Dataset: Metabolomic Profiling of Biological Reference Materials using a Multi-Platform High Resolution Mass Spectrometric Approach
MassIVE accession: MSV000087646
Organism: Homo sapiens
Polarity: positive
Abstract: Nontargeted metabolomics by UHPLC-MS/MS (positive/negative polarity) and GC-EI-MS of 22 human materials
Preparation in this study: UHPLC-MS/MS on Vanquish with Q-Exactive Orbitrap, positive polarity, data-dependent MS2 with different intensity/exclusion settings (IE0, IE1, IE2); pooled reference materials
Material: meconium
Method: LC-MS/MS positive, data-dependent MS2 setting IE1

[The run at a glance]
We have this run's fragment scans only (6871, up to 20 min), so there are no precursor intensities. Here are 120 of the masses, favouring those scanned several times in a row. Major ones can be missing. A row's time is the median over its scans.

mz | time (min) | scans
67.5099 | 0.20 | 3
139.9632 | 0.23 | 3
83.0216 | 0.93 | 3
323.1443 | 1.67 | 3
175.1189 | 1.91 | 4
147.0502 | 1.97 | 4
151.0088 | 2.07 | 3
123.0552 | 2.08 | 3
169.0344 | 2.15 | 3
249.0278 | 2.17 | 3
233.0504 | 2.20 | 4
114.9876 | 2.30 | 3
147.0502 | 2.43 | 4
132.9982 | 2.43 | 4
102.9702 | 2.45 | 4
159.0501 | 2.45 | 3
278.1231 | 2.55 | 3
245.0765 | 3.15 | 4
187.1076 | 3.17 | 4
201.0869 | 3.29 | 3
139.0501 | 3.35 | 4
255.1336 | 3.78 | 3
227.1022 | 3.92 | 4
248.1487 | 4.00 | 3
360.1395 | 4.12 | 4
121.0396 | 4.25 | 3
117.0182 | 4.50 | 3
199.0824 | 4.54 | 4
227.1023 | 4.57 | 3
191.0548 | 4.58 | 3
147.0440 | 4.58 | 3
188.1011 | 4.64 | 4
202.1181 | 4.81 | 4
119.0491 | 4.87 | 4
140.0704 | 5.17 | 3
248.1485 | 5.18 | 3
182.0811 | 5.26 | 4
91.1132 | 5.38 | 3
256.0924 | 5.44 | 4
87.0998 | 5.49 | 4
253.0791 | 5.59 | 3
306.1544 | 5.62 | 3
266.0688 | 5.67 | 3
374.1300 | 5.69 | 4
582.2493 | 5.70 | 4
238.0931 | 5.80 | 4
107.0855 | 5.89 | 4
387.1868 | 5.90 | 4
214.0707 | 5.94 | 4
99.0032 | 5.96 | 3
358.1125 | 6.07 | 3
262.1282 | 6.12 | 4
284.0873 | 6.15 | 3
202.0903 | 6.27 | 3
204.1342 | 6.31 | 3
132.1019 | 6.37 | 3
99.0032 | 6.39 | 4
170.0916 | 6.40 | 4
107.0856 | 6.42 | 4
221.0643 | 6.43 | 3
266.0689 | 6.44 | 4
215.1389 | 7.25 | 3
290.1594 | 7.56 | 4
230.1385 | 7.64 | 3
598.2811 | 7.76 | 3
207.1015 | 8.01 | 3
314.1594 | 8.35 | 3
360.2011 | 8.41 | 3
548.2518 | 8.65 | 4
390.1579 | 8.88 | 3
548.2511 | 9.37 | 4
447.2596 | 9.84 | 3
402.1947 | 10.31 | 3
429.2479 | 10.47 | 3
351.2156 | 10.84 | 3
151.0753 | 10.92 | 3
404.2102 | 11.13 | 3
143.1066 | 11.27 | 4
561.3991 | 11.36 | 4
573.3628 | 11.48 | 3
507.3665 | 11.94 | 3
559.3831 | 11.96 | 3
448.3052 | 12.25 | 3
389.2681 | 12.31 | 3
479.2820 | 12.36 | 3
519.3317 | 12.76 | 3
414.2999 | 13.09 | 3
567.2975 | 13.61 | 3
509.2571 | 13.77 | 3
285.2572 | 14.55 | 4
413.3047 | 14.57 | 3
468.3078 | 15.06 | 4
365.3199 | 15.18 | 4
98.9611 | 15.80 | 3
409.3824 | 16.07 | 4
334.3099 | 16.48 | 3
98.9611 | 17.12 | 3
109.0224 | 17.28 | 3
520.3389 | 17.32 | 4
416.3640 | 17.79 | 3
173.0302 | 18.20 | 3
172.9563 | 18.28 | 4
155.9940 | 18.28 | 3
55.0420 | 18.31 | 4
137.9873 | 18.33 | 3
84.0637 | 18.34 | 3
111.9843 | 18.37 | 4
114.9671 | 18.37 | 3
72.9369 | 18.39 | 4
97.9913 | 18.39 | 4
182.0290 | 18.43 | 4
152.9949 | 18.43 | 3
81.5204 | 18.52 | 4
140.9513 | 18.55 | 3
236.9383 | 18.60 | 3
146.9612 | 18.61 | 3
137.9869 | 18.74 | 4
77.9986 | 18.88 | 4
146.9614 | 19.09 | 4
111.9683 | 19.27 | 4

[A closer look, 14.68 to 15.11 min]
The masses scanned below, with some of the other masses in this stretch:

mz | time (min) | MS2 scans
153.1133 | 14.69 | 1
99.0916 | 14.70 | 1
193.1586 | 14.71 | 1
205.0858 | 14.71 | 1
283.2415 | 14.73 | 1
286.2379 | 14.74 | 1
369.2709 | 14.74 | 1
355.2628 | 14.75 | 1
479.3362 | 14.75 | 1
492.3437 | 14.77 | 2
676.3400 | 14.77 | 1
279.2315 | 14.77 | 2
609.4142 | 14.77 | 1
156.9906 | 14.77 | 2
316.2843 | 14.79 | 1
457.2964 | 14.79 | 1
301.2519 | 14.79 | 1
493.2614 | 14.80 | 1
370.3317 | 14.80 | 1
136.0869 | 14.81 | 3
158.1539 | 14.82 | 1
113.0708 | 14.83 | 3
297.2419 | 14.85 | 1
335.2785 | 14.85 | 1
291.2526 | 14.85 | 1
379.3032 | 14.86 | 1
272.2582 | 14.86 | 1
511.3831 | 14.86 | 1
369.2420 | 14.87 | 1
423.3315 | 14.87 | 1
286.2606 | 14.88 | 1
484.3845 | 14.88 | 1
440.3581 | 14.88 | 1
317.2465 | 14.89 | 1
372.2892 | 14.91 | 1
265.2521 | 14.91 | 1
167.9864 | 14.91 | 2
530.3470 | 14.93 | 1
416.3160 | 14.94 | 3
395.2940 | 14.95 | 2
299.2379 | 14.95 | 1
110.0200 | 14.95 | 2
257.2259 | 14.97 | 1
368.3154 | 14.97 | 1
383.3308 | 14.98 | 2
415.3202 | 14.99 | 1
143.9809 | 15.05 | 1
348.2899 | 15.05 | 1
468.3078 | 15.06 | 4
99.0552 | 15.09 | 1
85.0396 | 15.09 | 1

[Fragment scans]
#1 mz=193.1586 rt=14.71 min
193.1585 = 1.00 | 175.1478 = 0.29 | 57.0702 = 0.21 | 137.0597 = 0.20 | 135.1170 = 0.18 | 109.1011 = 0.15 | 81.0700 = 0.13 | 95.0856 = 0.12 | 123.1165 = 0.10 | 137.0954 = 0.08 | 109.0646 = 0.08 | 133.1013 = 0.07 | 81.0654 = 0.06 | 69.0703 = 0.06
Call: C13H21O+; most likely C13H20O as [M+H]+. No structure assigned. Class: Prenol lipids.
Possible structures for C13H20O [M+H]+ (probability): pseudoionone, CC(=O)C=CC=C(C)CCC=C(C)C, p=40%; beta-ionone, CC(=O)C=CC1=C(C)CCCC1(C)C, p=11%; 2-methyl-3-(2,6,6-trimethylcyclohex-2-en-1-yl)prop-2-enal, CC(C=O)=CC1C(C)=CCCC1(C)C, p=4%; other, p=45%
Fragment ions: 193.1585 = precursor; 175.1478 = C13H19+ loss of H2O; 137.0954 = C9H13O+ loss of C4H8; 135.1170 = C10H15+ loss of C3H6O; 133.1013 = C10H13+ loss of C3H8O; 123.1165 = C9H15+ loss of C4H6O; 109.1011 = C8H13+ loss of C5H8O; 109.0646 = C7H9O+ loss of C6H12; 95.0856 = C7H11+ loss of C6H10O; 81.0700 = C6H9+; 69.0703 = C5H9+; 57.0702 = C4H9+

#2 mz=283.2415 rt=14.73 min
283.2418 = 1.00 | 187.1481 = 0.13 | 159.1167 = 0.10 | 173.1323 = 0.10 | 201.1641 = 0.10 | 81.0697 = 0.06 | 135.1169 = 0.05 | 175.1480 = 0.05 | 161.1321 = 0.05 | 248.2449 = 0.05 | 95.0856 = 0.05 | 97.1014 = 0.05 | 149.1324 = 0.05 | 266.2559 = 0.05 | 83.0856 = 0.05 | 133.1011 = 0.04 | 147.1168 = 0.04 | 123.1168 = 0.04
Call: Tentative composition C21H31+.
Fragment ions: 283.2418 = precursor; 201.1641 = C15H21+ loss of C6H10; 187.1481 = C14H19+ loss of C7H12; 175.1480 = C13H19+; 173.1323 = C13H17+; 161.1321 = C12H17+; 159.1167 = C12H15+; 149.1324 = C11H17+; 147.1168 = C11H15+; 135.1169 = C10H15+; 133.1011 = C10H13+; 123.1168 = C9H15+; 97.1014 = C7H13+; 95.0856 = C7H11+; 83.0856 = C6H11+; 81.0697 = C6H9+

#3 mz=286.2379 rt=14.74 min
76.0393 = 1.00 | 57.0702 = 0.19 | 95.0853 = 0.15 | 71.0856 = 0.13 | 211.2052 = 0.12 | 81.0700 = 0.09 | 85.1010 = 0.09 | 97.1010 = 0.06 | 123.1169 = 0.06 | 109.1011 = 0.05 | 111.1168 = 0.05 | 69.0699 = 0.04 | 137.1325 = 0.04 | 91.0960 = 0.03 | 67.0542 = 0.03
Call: Putatively Gly-C14:0 (C16H31NO3, [M+H]+): N(CC(=O)O)C(=O)CCCCCCCCCCCCC Chain isomers are possible. Belongs to Organic acids and derivatives > Carboxylic acids and derivatives.
Fragment ions: 137.1325 = C10H17+; 123.1169 = C9H15+; 111.1168 = C8H15+; 109.1011 = C8H13+; 97.1010 = C7H13+; 95.0853 = C7H11+; 85.1010 = C6H13+; 81.0700 = C6H9+; 76.0393 = C2H6NO2+; 71.0856 = C5H11+; 69.0699 = C5H9+; 67.0542 = C5H7+; 57.0702 = C4H9+

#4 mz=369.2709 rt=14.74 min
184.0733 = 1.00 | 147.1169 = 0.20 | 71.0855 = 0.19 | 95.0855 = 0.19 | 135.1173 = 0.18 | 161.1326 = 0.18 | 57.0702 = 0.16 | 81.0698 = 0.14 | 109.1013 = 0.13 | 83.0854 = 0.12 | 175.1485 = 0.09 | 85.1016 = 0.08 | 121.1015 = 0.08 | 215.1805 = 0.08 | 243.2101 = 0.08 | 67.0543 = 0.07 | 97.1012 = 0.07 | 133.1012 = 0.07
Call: Low-mass fragments fit 161.1326 C12H17+, 147.1169 C11H15+, 135.1173 C10H15+, 133.1012 C10H13+, 121.1015 C9H13+, 109.1013 C8H13+, 97.1012 C7H13+, 95.0855 C7H11+, 85.1016 C6H13+, 83.0854 C6H11+, 81.0698 C6H9+, 71.0855 C5H11+, 67.0543 C5H7+, 57.0702 C4H9+. No formula scored well. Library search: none.

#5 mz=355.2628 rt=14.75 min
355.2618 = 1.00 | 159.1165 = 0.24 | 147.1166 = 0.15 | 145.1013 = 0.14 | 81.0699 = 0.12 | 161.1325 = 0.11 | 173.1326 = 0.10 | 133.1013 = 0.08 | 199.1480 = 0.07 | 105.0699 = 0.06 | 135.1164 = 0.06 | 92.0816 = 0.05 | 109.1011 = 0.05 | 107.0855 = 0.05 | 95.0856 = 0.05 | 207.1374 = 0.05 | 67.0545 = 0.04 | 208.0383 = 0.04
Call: Ion formula C24H35O2+; adduct and structure open. Class: Steroids and steroid derivatives.
Possible structures for C24H38O4 [M+H-2H2O]+ (probability): Apocholic acid, CC(CCC(=O)O)C1CCC2=C3CCC4CC(O)CCC4(C)C3CC(O)C21C, p=7%; 3a,7k-chenodeoxy-cholic-acid, CC(CCC(=O)O)C1CCC2C3C(=O)CC4CC(O)CCC4(C)C3CCC12C, p=4%; other, p=89%
Fragment ions: 355.2618 = precursor; 207.1374 = C13H19O2+; 199.1480 = C15H19+; 173.1326 = C13H17+; 161.1325 = C12H17+; 159.1165 = C12H15+; 147.1166 = C11H15+; 145.1013 = C11H13+; 135.1164 = C10H15+; 133.1013 = C10H13+; 109.1011 = C8H13+; 107.0855 = C8H11+; 105.0699 = C8H9+; 95.0856 = C7H11+; 81.0699 = C6H9+; 67.0545 = C5H7+

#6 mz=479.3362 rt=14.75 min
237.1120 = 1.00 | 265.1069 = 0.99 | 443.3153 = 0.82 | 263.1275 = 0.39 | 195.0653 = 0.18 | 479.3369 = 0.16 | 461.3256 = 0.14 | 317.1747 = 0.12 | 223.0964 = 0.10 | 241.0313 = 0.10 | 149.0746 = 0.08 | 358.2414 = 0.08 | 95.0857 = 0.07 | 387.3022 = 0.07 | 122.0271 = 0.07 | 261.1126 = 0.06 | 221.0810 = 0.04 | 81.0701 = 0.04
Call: Ion formula C28H47O6+; adduct and structure open.
Fragment ions: 479.3369 = precursor; 461.3256 = C28H45O5+ loss of H2O; 443.3153 = C28H43O4+ loss of 2 H2O; 265.1069 = C14H17O5+; 263.1275 = C15H19O4+; 261.1126 = C15H17O4+; 237.1120 = C13H17O4+; 223.0964 = C12H15O4+; 221.0810 = C12H13O4+; 195.0653 = C10H11O4+; 95.0857 = C7H11+; 81.0701 = C6H9+

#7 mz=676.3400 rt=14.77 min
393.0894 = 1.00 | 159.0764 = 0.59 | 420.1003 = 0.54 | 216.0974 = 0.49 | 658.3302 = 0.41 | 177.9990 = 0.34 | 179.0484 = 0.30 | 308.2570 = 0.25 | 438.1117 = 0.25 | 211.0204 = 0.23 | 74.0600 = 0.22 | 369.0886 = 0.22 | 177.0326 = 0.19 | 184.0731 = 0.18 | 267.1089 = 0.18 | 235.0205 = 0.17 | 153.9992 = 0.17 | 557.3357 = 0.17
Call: Best formula C36H43F2N7O4 as [M+H]+; not identified further.
Fragment ions: 658.3302 = C36H42F2N7O3+ loss of H2O; 438.1117 = C20H14F2N7O3+; 420.1003 = C20H12F2N7O2+; 393.0894 = C19H11F2N6O2+; 308.2570 = C12H31FN7O+; 267.1089 = C11H15N4O4+; 216.0974 = C8H14N3O4+; 159.0764 = C6H11N2O3+; 74.0600 = C3H8NO+

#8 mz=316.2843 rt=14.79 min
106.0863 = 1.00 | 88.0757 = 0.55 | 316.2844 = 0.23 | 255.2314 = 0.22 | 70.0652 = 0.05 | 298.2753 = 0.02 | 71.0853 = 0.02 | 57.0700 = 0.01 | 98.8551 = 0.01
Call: Likely N,N-bis(2-hydroxyethyl)tetradecanamide, CCCCCCCCCCCCCC(=O)N(CCO)CCO or a close isomer (C18H37NO3, [M+H]+). Class: Fatty Acyls.
Fragment ions: 316.2844 = precursor; 255.2314 = C16H31O2+ loss of C2H7NO; 106.0863 = C4H12NO2+; 88.0757 = C4H10NO+; 70.0652 = C4H8N+

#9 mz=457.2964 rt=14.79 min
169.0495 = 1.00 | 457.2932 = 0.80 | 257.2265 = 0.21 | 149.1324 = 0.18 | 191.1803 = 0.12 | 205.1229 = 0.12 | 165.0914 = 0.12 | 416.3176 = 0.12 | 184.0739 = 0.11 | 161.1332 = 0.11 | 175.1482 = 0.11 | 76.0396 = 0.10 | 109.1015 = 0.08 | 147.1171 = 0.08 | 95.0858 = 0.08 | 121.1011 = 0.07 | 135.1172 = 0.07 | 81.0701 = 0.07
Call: Low-mass fragments fit 169.0495 C8H9O4+, 165.0914 C10H13O2+, 149.1324 C11H17+, 147.1171 C11H15+, 135.1172 C10H15+, 121.1011 C9H13+, 109.1015 C8H13+, 95.0858 C7H11+, 81.0701 C6H9+, 76.0396 C2H6NO2+. No formula scored well. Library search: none.

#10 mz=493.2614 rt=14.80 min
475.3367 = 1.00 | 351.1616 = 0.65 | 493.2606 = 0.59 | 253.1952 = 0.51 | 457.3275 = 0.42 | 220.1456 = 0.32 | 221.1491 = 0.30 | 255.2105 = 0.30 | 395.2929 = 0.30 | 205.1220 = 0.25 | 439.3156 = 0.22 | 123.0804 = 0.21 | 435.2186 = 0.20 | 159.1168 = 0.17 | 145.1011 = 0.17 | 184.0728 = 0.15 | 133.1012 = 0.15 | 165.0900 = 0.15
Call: Low-mass fragments fit 159.1168 C12H15+, 145.1011 C11H13+, 133.1012 C10H13+, 123.0804 C8H11O+. No formula scored well. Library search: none.

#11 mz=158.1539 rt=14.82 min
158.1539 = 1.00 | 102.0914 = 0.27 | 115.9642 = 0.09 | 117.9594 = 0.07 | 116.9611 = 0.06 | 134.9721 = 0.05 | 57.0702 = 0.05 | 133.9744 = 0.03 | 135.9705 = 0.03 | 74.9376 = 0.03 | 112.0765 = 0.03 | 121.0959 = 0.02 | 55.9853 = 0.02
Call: C9H20NO+; most likely C9H19NO as [M+H]+. No structure assigned.

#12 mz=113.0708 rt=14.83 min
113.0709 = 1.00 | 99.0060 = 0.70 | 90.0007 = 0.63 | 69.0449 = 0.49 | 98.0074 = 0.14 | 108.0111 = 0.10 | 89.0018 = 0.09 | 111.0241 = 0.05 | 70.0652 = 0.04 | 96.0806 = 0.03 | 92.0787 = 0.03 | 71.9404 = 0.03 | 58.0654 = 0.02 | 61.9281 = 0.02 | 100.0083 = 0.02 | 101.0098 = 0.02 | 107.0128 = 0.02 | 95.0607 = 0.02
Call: C5H9N2O+; most likely C5H8N2O as [M+H]+. No structure assigned. Some main peaks are unassigned, so the spectrum may be mixed.

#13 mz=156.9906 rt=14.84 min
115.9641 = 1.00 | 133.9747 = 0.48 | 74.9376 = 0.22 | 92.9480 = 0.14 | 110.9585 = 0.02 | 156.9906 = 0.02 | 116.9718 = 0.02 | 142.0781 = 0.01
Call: Likely inorganic or metal-containing ion.

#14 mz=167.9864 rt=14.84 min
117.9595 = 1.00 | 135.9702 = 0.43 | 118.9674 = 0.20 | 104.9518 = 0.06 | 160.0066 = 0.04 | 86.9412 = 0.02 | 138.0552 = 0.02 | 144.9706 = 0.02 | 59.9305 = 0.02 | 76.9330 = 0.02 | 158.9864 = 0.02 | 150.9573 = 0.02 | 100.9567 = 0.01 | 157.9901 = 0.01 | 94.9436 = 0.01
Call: Likely inorganic or metal-containing ion.

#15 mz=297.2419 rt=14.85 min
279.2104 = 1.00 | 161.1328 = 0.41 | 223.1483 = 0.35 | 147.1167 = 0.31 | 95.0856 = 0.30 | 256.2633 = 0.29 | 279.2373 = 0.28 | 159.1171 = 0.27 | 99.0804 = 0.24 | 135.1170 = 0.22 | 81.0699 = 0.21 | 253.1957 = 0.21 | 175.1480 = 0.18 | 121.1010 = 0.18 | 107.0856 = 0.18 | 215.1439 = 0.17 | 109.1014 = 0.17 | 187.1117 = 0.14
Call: Ion formula C18H33O3+; adduct and structure open.
Fragment ions: 161.1328 = C12H17+; 159.1171 = C12H15+; 147.1167 = C11H15+; 135.1170 = C10H15+; 121.1010 = C9H13+; 109.1014 = C8H13+; 107.0856 = C8H11+; 99.0804 = C6H11O+; 95.0856 = C7H11+; 81.0699 = C6H9+

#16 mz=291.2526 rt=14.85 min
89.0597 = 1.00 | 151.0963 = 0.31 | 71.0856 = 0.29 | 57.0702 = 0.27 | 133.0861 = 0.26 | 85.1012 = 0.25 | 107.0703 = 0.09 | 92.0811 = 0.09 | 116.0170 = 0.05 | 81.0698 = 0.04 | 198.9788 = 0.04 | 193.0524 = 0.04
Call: Tentatively 2-[2-(2-decoxyethoxy)ethoxy]ethanol, CCCCCCCCCCOCCOCCOCCO or a related isomer (C16H34O4, [M+H]+). Class: Organooxygen compounds.
Fragment ions: 151.0963 = C6H15O4+; 107.0703 = C4H11O3+; 85.1012 = C6H13+; 81.0698 = C6H9+; 71.0856 = C5H11+; 57.0702 = C4H9+

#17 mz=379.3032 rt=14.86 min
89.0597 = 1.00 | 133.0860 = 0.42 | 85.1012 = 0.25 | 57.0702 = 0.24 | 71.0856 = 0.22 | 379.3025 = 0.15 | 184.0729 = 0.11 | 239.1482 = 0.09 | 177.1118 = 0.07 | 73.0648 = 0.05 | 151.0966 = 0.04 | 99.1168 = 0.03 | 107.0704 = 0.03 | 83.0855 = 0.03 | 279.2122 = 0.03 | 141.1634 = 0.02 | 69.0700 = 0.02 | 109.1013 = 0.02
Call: Tentatively 2-[2-[2-[2-(2-decoxyethoxy)ethoxy]ethoxy]ethoxy]ethanol, CCCCCCCCCCOCCOCCOCCOCCOCCO or a related isomer (C20H42O6, [M+H]+). Class: Organooxygen compounds.
Fragment ions: 379.3025 = precursor; 239.1482 = C10H23O6+; 177.1118 = C8H17O4+; 133.0860 = C6H13O3+; 89.0597 = C4H9O2+; 85.1012 = C6H13+; 73.0648 = C4H9O+; 71.0856 = C5H11+; 57.0702 = C4H9+

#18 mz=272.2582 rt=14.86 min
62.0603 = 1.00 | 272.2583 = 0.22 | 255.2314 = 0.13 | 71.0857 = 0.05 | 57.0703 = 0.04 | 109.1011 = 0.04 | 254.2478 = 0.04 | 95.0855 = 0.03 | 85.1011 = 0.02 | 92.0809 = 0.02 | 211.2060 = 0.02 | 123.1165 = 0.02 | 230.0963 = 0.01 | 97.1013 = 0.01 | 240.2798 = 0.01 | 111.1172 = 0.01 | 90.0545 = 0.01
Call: Lipid: NAE 14:0 (C16H33NO2, [M+H]+). The spectrum gives chain length, not branching or attachment site.
Fragment ions: 272.2583 = precursor; 255.2314 = C16H31O2+ loss of NH3; 71.0857 = C5H11+; 62.0603 = C2H8NO+

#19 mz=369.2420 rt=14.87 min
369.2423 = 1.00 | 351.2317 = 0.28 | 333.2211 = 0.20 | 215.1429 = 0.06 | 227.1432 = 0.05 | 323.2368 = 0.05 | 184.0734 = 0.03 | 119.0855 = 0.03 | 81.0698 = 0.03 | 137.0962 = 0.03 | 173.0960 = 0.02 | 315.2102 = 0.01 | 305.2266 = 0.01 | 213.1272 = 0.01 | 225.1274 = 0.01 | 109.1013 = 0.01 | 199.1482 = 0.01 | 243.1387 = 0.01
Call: Ion formula C24H33O3+; adduct and structure open.
Possible structures (probability): CC12CCC(O)CC1=CC(=O)C1C2CCC2(C)C(C3=CCCC3)C(=O)CC12 as [M+H]+, p=8%; 12alpha-hydroxy-3-oxochola-4,6-dien-24-oate, CC(CCC(=O)O)C1CCC2C3C=CC4=CC(=O)CCC4(C)C3CC(O)C12C as [M+H-H2O]+, p=8%; CC1C2C3C=CC4=CC(=O)CCC4(C)C3CCC2(C)C2(CCC(=O)O2)C1C as [M+H]+, p=4%; CCC1CC2=C(CCC(=O)C2)C2CCC3(C)C(C4CC4C34CCC(=O)O4)C12 as [M+H]+, p=4%; other, p=76%
Fragment ions: 369.2423 = precursor; 351.2317 = C24H31O2+ loss of H2O; 333.2211 = C24H29O+ loss of 2 H2O; 323.2368 = C23H31O+ loss of CH2O2; 315.2102 = C24H27+ loss of 3 H2O; 305.2266 = C23H29+ loss of CH2O2 + H2O; 243.1387 = C16H19O2+; 227.1432 = C16H19O+; 225.1274 = C16H17O+; 215.1429 = C15H19O+; 213.1272 = C15H17O+; 199.1482 = C15H19+; 173.0960 = C12H13O+; 137.0962 = C9H13O+; 119.0855 = C9H11+; 109.1013 = C8H13+; 81.0698 = C6H9+

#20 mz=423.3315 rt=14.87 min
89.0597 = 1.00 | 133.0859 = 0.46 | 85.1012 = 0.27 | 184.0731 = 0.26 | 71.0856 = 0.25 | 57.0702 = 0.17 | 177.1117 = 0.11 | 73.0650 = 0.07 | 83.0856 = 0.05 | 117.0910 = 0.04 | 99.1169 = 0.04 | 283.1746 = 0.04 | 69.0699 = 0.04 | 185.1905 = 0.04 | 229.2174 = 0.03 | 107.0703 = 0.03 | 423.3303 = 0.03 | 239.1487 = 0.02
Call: Tentatively CCCCCCCCCCOCCOCCOCCOCCOCCOCCO or a related isomer (C22H46O7, [M+H]+). Class: Organooxygen compounds.
Fragment ions: 423.3303 = precursor; 177.1117 = C8H17O4+; 133.0859 = C6H13O3+; 117.0910 = C6H13O2+; 99.1169 = C7H15+; 89.0597 = C4H9O2+; 85.1012 = C6H13+; 83.0856 = C6H11+; 73.0650 = C4H9O+; 71.0856 = C5H11+; 57.0702 = C4H9+

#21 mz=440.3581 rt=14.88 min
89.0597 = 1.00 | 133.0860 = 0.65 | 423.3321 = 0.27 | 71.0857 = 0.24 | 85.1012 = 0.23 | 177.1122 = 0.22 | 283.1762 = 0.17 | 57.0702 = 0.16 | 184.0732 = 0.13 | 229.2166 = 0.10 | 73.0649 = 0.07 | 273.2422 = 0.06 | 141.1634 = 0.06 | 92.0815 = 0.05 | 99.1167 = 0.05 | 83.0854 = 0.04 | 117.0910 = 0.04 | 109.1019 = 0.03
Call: Appears at about the same time as scan 20, and together they fit one molecule, C22H46O7, as [M+H]+ there and [M+NH4]+ here. Tentatively CCCCCCCCCCOCCOCCOCCOCCOCCOCCO or a related isomer (C22H46O7, [M+NH4]+). Class: Organooxygen compounds.
Fragment ions: 423.3321 = C22H47O7+ loss of NH3; 229.2166 = C14H29O2+; 177.1122 = C8H17O4+; 141.1634 = C10H21+; 133.0860 = C6H13O3+; 99.1167 = C7H15+; 89.0597 = C4H9O2+; 85.1012 = C6H13+; 83.0854 = C6H11+; 73.0649 = C4H9O+; 71.0857 = C5H11+; 57.0702 = C4H9+

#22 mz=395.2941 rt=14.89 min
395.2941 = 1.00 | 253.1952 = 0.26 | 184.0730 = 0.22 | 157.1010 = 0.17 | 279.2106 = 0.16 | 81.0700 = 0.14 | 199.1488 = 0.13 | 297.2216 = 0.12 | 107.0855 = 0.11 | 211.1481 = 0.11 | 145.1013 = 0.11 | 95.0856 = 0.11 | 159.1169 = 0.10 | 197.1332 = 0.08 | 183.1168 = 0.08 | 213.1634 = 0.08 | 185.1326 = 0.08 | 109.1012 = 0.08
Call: Low-mass fragments fit 159.1169 C12H15+, 157.1010 C12H13+, 145.1013 C11H13+, 109.1012 C8H13+, 107.0855 C8H11+, 95.0856 C7H11+, 81.0700 C6H9+. No formula scored well. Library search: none.

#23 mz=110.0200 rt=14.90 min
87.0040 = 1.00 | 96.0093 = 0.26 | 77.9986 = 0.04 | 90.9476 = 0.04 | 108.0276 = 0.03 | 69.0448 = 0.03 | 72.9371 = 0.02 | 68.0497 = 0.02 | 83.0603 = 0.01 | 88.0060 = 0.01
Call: Likely inorganic or metal-containing ion.

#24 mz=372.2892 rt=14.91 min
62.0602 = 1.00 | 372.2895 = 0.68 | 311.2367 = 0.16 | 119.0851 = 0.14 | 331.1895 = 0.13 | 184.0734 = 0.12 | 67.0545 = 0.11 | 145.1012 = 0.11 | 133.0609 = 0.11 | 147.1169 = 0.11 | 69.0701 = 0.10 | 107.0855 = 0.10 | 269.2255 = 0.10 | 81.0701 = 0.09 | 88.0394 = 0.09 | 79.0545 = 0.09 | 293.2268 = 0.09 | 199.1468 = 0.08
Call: [M+H]+ of NAE 22:6, C24H37NO2 (rule-based lipid annotation).
Fragment ions: 372.2895 = precursor; 311.2367 = C22H31O+ loss of C2H7NO; 293.2268 = C22H29+; 269.2255 = C20H29+; 147.1169 = C11H15+; 145.1012 = C11H13+; 119.0851 = C9H11+; 107.0855 = C8H11+; 88.0394 = C3H6NO2+; 81.0701 = C6H9+; 79.0545 = C6H7+; 69.0701 = C5H9+; 67.0545 = C5H7+; 62.0602 = C2H8NO+

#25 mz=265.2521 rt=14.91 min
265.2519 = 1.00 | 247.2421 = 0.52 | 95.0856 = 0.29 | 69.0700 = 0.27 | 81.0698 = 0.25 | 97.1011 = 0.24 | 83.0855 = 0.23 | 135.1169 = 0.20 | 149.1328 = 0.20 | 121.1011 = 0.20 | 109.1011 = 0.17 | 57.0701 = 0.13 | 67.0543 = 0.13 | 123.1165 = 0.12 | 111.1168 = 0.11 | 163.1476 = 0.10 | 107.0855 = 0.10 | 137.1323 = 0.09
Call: C18H34O2, seen as [M+H-H2O]+: FA 18:1. Compound class: fatty acid.
Fragment ions: 265.2519 = precursor; 247.2421 = C18H31+ loss of H2O; 163.1476 = C12H19+; 149.1328 = C11H17+; 137.1323 = C10H17+; 135.1169 = C10H15+; 123.1165 = C9H15+; 121.1011 = C9H13+; 111.1168 = C8H15+; 109.1011 = C8H13+; 107.0855 = C8H11+; 97.1011 = C7H13+; 95.0856 = C7H11+; 83.0855 = C6H11+; 81.0698 = C6H9+; 69.0700 = C5H9+; 67.0543 = C5H7+; 57.0701 = C4H9+

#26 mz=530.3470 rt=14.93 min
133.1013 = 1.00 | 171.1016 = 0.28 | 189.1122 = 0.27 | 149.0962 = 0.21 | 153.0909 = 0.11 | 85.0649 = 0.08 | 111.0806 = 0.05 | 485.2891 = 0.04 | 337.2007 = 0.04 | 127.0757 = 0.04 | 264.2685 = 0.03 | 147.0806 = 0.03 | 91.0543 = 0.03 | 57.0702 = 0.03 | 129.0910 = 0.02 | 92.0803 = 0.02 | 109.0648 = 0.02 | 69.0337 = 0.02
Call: Ion formula C31H48NO6+; adduct and structure open. Class: Benzene and substituted derivatives.
Fragment ions: 485.2891 = C29H41O6+ loss of C2H7N; 189.1122 = C9H17O4+; 171.1016 = C9H15O3+; 153.0909 = C9H13O2+; 149.0962 = C10H13O+; 133.1013 = C10H13+; 111.0806 = C7H11O+; 85.0649 = C5H9O+

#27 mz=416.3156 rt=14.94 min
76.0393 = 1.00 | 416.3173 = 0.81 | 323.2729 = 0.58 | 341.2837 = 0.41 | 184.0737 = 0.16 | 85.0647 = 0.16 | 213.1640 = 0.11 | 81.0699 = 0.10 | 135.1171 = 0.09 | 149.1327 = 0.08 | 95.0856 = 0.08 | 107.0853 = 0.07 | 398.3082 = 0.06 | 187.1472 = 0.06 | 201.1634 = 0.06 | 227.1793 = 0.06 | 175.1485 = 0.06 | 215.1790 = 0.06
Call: Ion formula C26H42NO3+; adduct and structure open. Class: Steroids and steroid derivatives.
Fragment ions: 416.3173 = precursor; 341.2837 = C24H37O+ loss of C2H5NO2; 323.2729 = C24H35+ loss of C2H7NO3; 227.1793 = C17H23+; 215.1790 = C16H23+; 213.1640 = C16H21+; 201.1634 = C15H21+; 187.1472 = C14H19+; 175.1485 = C13H19+; 149.1327 = C11H17+; 135.1171 = C10H15+; 107.0853 = C8H11+; 95.0856 = C7H11+; 85.0647 = C5H9O+; 81.0699 = C6H9+; 76.0393 = C2H6NO2+

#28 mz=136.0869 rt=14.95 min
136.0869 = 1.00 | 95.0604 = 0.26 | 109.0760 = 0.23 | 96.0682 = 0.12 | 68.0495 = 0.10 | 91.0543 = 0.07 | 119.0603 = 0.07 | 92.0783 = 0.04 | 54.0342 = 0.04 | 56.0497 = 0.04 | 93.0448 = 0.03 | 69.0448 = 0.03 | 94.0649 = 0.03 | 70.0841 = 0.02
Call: Ion formula C7H10N3+; adduct and structure open.
Fragment ions: 136.0869 = precursor; 119.0603 = C7H7N2+ loss of NH3; 109.0760 = C6H9N2+ loss of HCN; 95.0604 = C5H7N2+ loss of C2H3N; 94.0649 = C6H8N+ loss of CH2N2; 93.0448 = C5H5N2+ loss of C2H5N; 69.0448 = C3H5N2+ loss of C4H5N; 68.0495 = C4H6N+ loss of C3H4N2; 56.0497 = C3H6N+ loss of C4H4N2; 54.0342 = C3H4N+ loss of C4H6N2

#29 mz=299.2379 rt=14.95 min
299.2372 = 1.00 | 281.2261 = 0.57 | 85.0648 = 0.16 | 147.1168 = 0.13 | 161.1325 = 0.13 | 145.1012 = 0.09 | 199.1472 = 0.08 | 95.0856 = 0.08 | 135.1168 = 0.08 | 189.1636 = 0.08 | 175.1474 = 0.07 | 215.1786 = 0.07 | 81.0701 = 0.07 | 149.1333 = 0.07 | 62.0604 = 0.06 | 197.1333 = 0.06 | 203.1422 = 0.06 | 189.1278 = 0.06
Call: Level 4: C21H31O+.
Fragment ions: 299.2372 = precursor; 281.2261 = C21H29+ loss of H2O; 215.1786 = C16H23+ loss of C5H8O; 203.1422 = C14H19O+ loss of C7H12; 199.1472 = C15H19+; 197.1333 = C15H17+; 189.1636 = C14H21+; 189.1278 = C13H17O+; 175.1474 = C13H19+; 161.1325 = C12H17+; 149.1333 = C11H17+; 147.1168 = C11H15+; 145.1012 = C11H13+; 135.1168 = C10H15+; 95.0856 = C7H11+; 85.0648 = C5H9O+; 81.0701 = C6H9+

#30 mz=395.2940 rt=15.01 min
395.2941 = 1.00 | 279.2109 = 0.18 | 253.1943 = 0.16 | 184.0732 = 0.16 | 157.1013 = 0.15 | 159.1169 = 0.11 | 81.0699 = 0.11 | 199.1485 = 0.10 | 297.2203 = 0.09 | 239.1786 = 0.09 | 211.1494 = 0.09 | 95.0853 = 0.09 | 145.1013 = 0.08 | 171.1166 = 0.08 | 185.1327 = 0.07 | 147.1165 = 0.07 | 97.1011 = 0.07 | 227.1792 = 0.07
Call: Low-mass fragments fit 171.1166 C13H15+, 159.1169 C12H15+, 157.1013 C12H13+, 147.1165 C11H15+, 145.1013 C11H13+, 97.1011 C7H13+, 95.0853 C7H11+, 81.0699 C6H9+. No formula scored well. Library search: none.

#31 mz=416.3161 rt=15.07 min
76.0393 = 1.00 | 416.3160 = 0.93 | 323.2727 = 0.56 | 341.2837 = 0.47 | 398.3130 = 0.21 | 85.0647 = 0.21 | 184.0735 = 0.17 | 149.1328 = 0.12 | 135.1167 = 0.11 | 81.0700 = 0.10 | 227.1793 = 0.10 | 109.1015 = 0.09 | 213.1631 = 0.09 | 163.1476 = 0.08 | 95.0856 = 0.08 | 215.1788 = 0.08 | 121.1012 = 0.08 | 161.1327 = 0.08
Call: Ion formula C26H42NO3+; adduct and structure open. Class: Steroids and steroid derivatives.
Fragment ions: 416.3160 = precursor; 341.2837 = C24H37O+ loss of C2H5NO2; 323.2727 = C24H35+ loss of C2H7NO3; 227.1793 = C17H23+; 215.1788 = C16H23+; 213.1631 = C16H21+; 163.1476 = C12H19+; 161.1327 = C12H17+; 149.1328 = C11H17+; 135.1167 = C10H15+; 121.1012 = C9H13+; 109.1015 = C8H13+; 95.0856 = C7H11+; 85.0647 = C5H9O+; 81.0700 = C6H9+; 76.0393 = C2H6NO2+

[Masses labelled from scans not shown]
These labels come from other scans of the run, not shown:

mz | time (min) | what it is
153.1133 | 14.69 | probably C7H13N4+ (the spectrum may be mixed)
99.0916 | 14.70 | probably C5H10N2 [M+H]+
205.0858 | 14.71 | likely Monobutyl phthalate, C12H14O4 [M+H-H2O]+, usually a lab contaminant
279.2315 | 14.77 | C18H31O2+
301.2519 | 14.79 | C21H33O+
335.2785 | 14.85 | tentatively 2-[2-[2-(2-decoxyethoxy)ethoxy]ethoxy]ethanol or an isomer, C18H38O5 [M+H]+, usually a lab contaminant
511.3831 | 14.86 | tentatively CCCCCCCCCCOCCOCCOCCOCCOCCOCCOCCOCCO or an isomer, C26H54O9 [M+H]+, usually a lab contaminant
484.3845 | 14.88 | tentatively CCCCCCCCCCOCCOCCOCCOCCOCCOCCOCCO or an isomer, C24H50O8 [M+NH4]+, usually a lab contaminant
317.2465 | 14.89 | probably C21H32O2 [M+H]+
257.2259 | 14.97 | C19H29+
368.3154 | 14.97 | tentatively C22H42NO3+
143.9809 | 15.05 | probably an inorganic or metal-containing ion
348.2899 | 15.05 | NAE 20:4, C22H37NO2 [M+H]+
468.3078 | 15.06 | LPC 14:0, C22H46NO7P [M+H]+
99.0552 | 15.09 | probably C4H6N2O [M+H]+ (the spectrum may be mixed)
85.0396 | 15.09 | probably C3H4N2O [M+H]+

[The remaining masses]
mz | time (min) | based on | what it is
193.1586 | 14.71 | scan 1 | probably C13H20O [M+H]+
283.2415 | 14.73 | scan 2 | tentatively C21H31+
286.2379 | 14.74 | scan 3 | putatively Gly-C14:0 or an isomer, C16H31NO3 [M+H]+
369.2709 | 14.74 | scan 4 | not assigned
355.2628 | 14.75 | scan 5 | C24H35O2+
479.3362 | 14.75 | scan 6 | C28H47O6+
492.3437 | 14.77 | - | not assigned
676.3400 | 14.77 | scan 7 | probably C36H43F2N7O4 [M+H]+
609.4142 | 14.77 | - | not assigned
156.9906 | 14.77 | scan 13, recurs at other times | probably an inorganic or metal-containing ion (perhaps background, or a peak's tail)
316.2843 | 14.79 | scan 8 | likely N,N-bis(2-hydroxyethyl)tetradecanamide or an isomer, C18H37NO3 [M+H]+, usually a lab contaminant
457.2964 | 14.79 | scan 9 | not assigned
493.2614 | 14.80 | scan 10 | not assigned
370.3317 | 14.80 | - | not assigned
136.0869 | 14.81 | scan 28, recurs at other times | C7H10N3+ (perhaps background, or a peak's tail)
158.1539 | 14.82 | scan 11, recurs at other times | probably C9H19NO [M+H]+ (perhaps background, or a peak's tail)
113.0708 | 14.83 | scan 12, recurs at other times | probably C5H8N2O [M+H]+ (the spectrum may be mixed) (perhaps background, or a peak's tail)
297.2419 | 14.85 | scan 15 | C18H33O3+
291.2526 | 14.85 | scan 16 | tentatively 2-[2-(2-decoxyethoxy)ethoxy]ethanol or an isomer, C16H34O4 [M+H]+, usually a lab contaminant
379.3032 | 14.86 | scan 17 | tentatively 2-[2-[2-[2-(2-decoxyethoxy)ethoxy]ethoxy]ethoxy]ethanol or an isomer, C20H42O6 [M+H]+, usually a lab contaminant
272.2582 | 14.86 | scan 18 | NAE 14:0, C16H33NO2 [M+H]+
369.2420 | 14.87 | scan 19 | C24H33O3+
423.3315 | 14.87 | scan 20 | tentatively CCCCCCCCCCOCCOCCOCCOCCOCCOCCO or an isomer, C22H46O7 [M+H]+, usually a lab contaminant
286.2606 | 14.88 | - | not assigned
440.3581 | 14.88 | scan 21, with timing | probably [M+NH4]+ of the molecule that gives 423.3315 (tentatively CCCCCCCCCCOCCOCCOCCOCCOCCOCCO or an isomer), usually a lab contaminant
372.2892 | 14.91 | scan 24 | NAE 22:6, C24H37NO2 [M+H]+
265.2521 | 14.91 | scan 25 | putatively FA 18:1, C18H34O2 [M+H-H2O]+
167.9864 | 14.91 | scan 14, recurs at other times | probably an inorganic or metal-containing ion (perhaps background, or a peak's tail)
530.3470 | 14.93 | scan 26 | C31H48NO6+
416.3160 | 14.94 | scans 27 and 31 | C26H42NO3+
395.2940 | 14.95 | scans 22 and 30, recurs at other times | not assigned (perhaps background, or a peak's tail)
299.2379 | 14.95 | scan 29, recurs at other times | C21H31O+ (perhaps background, or a peak's tail)
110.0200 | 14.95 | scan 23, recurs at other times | probably an inorganic or metal-containing ion (perhaps background, or a peak's tail)
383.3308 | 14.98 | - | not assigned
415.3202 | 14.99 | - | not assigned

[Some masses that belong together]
- At 14.87 min, 2 masses probably come from one molecule, tentatively CCCCCCCCCCOCCOCCOCCOCCOCCOCCO or an isomer (C22H46O7), usually a lab contaminant: 423.3315 [M+H]+ and 440.3581 [M+NH4]+.